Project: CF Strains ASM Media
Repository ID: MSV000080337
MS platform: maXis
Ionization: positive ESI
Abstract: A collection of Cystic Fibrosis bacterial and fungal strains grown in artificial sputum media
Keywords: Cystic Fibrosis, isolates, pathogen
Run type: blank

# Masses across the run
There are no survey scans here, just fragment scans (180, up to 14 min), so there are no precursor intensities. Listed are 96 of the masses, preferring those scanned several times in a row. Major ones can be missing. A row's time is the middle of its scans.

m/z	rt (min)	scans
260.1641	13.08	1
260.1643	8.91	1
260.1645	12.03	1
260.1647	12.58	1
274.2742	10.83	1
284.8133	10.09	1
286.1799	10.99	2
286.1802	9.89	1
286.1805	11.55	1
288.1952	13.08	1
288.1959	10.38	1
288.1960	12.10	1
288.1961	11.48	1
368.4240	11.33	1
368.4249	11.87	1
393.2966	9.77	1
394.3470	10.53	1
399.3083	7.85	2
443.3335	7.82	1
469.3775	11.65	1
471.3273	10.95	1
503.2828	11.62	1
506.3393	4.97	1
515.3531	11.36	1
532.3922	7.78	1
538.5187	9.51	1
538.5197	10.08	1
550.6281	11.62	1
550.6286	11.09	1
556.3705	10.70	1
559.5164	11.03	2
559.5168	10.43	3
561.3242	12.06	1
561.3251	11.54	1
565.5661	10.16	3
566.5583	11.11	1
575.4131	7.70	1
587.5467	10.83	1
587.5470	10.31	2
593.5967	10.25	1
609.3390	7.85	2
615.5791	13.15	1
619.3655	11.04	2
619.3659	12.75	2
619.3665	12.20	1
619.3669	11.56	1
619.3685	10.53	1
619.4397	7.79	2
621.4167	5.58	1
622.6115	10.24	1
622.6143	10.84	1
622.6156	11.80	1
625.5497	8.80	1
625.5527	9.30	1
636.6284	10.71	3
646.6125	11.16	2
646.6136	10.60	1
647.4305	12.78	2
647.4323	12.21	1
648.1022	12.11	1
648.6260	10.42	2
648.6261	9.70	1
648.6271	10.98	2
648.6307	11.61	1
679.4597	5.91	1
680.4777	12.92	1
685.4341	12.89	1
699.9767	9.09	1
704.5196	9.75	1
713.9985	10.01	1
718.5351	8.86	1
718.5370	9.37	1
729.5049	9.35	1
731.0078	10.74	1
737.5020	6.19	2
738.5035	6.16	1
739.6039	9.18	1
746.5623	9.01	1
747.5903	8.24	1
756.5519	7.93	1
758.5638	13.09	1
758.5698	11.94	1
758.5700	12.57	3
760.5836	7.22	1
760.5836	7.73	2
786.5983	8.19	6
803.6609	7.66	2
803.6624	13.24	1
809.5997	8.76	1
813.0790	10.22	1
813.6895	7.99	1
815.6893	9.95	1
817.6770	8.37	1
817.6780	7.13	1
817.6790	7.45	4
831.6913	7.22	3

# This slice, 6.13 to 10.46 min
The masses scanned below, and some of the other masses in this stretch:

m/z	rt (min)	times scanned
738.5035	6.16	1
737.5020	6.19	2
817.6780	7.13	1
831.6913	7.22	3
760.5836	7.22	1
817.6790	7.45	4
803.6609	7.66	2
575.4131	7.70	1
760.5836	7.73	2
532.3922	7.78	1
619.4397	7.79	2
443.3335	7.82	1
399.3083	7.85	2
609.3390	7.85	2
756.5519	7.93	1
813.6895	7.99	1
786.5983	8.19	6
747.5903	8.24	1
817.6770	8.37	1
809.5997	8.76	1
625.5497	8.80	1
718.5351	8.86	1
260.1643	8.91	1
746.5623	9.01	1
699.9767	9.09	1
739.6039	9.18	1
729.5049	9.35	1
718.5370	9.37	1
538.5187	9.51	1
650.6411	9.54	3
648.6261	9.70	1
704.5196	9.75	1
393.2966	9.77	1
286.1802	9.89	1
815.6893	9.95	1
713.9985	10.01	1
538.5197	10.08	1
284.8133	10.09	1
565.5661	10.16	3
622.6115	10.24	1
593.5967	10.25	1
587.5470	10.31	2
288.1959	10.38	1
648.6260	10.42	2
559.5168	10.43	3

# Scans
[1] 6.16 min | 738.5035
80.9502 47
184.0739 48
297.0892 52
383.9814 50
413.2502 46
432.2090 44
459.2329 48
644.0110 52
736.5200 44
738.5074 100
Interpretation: Best ion formula, uncertain: C41H73NO8P+. This scan alone may not settle the call.

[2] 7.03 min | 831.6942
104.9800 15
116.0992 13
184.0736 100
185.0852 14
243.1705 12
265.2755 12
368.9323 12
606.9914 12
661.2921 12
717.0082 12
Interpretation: Tentatively the lipid SM 42:0;O4 (C47H97N2O8P, [M+H-H2O]+).
Peak assignments:
- 184.0736: C5H15NO4P+
- 243.1705: C12H23N2O3+

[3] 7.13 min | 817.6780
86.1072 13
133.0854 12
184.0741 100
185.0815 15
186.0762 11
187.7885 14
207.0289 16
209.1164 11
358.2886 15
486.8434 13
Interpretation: Tentatively the lipid PC O-38:2 (C46H90NO7P, [M+NH4]+).
Peak assignments:
- 184.0741: C5H15NO4P+
- 185.0815: C9H13O4+
- 209.1164: C12H17O3+

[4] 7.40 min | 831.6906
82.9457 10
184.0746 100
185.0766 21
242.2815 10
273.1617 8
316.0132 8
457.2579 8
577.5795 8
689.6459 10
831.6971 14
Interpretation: Best ion formula, uncertain: C47H96N2O7P+.

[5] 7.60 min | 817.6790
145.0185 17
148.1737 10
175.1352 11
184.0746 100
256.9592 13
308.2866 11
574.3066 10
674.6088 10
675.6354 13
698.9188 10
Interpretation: Likely the lipid PC O-38:2 (C46H90NO7P, [M+NH4]+).
Peak assignments:
- 674.6088: C43H80NO4+

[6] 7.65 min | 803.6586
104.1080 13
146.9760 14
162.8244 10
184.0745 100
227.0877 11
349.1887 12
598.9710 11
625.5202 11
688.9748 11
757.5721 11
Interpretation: Tentatively the lipid SM 40:1;O3 (C45H91N2O7P, [M+H]+). This scan alone may not settle the call.
Peak assignments:
- 104.1080: C5H14NO+

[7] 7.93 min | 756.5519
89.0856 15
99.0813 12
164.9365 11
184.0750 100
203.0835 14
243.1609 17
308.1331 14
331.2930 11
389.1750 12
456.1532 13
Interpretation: Best ion formula, uncertain: C42H79NO8P+.
Peak assignments:
- 99.0813: C6H11O+
- 184.0750: C12H10NO+
- 203.0835: C9H16O3P+
- 243.1609: C13H23O4+

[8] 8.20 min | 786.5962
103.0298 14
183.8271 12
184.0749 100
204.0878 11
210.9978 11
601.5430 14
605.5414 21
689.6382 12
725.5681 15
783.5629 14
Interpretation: The ion is C44H85NO8P+. This scan alone may not settle the call.
Peak assignments:
- 204.0878: C8H14NO5+

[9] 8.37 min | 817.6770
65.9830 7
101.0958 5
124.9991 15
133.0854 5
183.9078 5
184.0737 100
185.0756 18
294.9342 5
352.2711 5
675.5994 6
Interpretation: Best ion formula, uncertain: C46H94N2O7P+.
Peak assignments:
- 101.0958: C6H13O+
- 184.0737: C5H15NO4P+

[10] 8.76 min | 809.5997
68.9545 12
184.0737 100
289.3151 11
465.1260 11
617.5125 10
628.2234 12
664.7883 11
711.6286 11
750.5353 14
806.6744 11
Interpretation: Tentatively the lipid PS 36:0 (C42H82NO10P, [M+NH4]+).
Peak assignments:
- 184.0737: C5H15NO4P+
- 711.6286: C42H83N2O6+ (H3PO4 lost)

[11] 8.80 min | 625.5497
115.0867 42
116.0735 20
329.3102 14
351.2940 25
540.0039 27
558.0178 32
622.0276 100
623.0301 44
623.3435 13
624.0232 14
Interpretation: Best ion formula, uncertain: C37H73N2O5+. This scan alone may not settle the call. Some main peaks are unassigned, so the spectrum may be mixed.

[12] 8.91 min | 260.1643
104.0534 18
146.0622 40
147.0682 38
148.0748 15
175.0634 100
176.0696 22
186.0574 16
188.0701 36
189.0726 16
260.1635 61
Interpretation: Likely 2-heptyl-3-hydroxy-4(1H)-Quinolone, CCCCCCCc1nc2ccccc2c(O)c1O or a close isomer (C16H21NO2, [M+H]+). Class: Quinolines and derivatives.
Peak assignments:
- 148.0748: C9H10NO+
- 188.0701: C11H10NO2+ (C5H12 lost)
- 260.1635: precursor
Structure candidates for C16H21NO2 [M+H]+, most likely first:
- 43% 2-heptyl-3-hydroxy-4(1H)-Quinolone, CCCCCCCc1nc2ccccc2c(O)c1O
- 57% none of these

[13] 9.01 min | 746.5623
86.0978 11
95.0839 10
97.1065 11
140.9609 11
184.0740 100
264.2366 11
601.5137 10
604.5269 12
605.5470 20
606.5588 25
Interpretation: Losses from the precursor: C2H8NO4P to 605.5470. Formula: undetermined. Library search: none.

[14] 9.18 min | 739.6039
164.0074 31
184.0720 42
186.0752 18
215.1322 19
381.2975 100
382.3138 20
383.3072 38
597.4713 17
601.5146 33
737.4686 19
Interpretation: Formula: undetermined. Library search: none.

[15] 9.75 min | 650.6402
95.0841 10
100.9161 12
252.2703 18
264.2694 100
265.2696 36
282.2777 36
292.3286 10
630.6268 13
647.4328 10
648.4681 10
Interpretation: Tentatively the lipid Cer 42:1;O2 (C42H83NO3, [M+H]+).
Peak assignments:
- 252.2703: C17H34N+
- 264.2694: C18H34N+
- 282.2777: C18H36NO+

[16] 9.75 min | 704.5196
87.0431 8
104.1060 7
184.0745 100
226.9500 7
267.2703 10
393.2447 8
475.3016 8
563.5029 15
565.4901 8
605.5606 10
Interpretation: Best ion formula, uncertain: C38H75NO8P+.
Peak assignments:
- 87.0431: C4H7O2+
- 104.1060: C5H14NO+
- 267.2703: C18H35O+
- 563.5029: C36H67O4+

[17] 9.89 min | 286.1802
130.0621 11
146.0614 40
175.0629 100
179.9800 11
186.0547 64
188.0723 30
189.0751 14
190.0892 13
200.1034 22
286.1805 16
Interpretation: Likely formula C18H23NO2 ([M+H]+, ion C18H24NO2+).
Peak assignments:
- 146.0614: C9H8NO+
- 186.0547: C11H8NO2+
- 188.0723: C11H10NO2+ (C7H14 lost)
- 286.1805: precursor
Structure candidates for C18H23NO2 [M+H]+, most likely first:
- 10% 1-hydroxy-2-(non-1-en-1-yl)quinolin-4-one, CCCCCCCC=Cc1cc(=O)c2ccccc2n1O
- 4% 3-(3-cyclohexylpropyl)-4-hydroxy-1H-quinolin-2-one, O=c1[nH]c2ccccc2c(O)c1CCCC1CCCCC1
- 86% none of these

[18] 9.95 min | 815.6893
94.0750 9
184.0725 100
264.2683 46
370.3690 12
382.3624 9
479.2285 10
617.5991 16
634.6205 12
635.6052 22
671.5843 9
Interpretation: Tentatively the lipid SM 41:3;O2 (C46H89N2O6P, [M+NH4]+). The selected precursor is its M+1 isotope peak.

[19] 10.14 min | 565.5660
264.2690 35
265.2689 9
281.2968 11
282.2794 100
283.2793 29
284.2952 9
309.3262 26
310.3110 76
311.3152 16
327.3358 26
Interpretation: [M+H]+ of C36H72N2O2; a weak lead is N-[2-(hexadecanoylamino)ethyl]octadecanamide, CCCCCCCCCCCCCCCCCC(=O)NCCNC(=O)CCCCCCCCCCCCCCC or something close to it.
Peak assignments:
- 264.2690: C18H34N+
- 281.2968: C18H37N2+
- 282.2794: C18H36NO+
- 284.2952: C18H38NO+
- 309.3262: C20H41N2+
- 310.3110: C20H40NO+
- 327.3358: C20H43N2O+

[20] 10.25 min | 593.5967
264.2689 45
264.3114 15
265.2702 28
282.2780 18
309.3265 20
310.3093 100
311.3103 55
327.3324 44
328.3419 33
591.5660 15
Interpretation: Likely formula C38H76N2O2 ([M+H]+, ion C38H77N2O2+).

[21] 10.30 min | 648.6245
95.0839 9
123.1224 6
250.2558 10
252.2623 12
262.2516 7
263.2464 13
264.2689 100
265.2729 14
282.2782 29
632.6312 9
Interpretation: Likely the lipid Cer 42:2;O2 (C42H81NO3, [M+H]+).
Peak assignments:
- 262.2516: C18H32N+
- 264.2689: C18H34N+
- 282.2782: C18H36NO+

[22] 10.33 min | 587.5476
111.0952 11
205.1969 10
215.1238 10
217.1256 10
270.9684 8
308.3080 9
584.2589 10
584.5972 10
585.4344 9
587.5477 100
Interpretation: The ion is C36H72N2NaO2+. This ion alone may not settle the call.

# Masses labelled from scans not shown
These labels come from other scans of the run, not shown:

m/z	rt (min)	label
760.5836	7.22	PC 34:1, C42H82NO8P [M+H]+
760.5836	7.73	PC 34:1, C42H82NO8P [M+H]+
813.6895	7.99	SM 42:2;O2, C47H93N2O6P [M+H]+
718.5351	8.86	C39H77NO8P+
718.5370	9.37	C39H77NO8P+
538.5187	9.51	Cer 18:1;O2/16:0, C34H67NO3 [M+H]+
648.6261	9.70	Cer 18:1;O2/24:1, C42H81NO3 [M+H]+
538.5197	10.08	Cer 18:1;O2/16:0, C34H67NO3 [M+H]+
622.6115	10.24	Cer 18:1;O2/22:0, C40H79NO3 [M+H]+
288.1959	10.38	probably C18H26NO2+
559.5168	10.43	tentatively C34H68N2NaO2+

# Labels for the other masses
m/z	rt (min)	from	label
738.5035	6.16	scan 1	tentatively C41H73NO8P+
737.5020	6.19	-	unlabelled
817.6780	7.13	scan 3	tentatively PC O-38:2, C46H90NO7P [M+NH4]+
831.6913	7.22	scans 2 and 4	tentatively SM 42:0;O4, C47H97N2O8P [M+H-H2O]+
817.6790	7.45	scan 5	likely PC O-38:2, C46H90NO7P [M+NH4]+
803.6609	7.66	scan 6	tentatively SM 40:1;O3, C45H91N2O7P [M+H]+
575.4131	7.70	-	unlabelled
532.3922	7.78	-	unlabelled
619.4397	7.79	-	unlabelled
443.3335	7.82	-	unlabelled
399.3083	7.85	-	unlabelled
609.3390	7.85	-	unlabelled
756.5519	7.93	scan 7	tentatively C42H79NO8P+
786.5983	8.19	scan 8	probably C44H85NO8P+
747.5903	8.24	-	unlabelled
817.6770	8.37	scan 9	tentatively C46H94N2O7P+
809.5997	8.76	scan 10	tentatively PS 36:0, C42H82NO10P [M+NH4]+
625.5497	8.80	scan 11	tentatively C37H73N2O5+ (the spectrum may be mixed)
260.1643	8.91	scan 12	likely 2-heptyl-3-hydroxy-4(1H)-Quinolone or an isomer, C16H21NO2 [M+H]+
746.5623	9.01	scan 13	unlabelled
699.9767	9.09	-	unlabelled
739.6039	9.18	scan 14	unlabelled
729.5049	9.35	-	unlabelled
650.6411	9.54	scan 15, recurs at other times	tentatively Cer 42:1;O2, C42H83NO3 [M+H]+ (perhaps background, or a peak's tail)
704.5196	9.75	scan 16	tentatively C38H75NO8P+
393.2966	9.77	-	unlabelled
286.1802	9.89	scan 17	probably C18H23NO2 [M+H]+
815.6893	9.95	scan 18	perhaps an isotope peak of C46H93N3O6P+
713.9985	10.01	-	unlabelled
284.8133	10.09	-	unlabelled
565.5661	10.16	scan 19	tentatively N-[2-(hexadecanoylamino)ethyl]octadecanamide or an isomer, C36H72N2O2 [M+H]+, usually a lab contaminant
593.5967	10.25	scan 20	probably C38H76N2O2 [M+H]+
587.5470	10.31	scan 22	probably C36H72N2NaO2+
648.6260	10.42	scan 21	likely Cer 42:2;O2, C42H81NO3 [M+H]+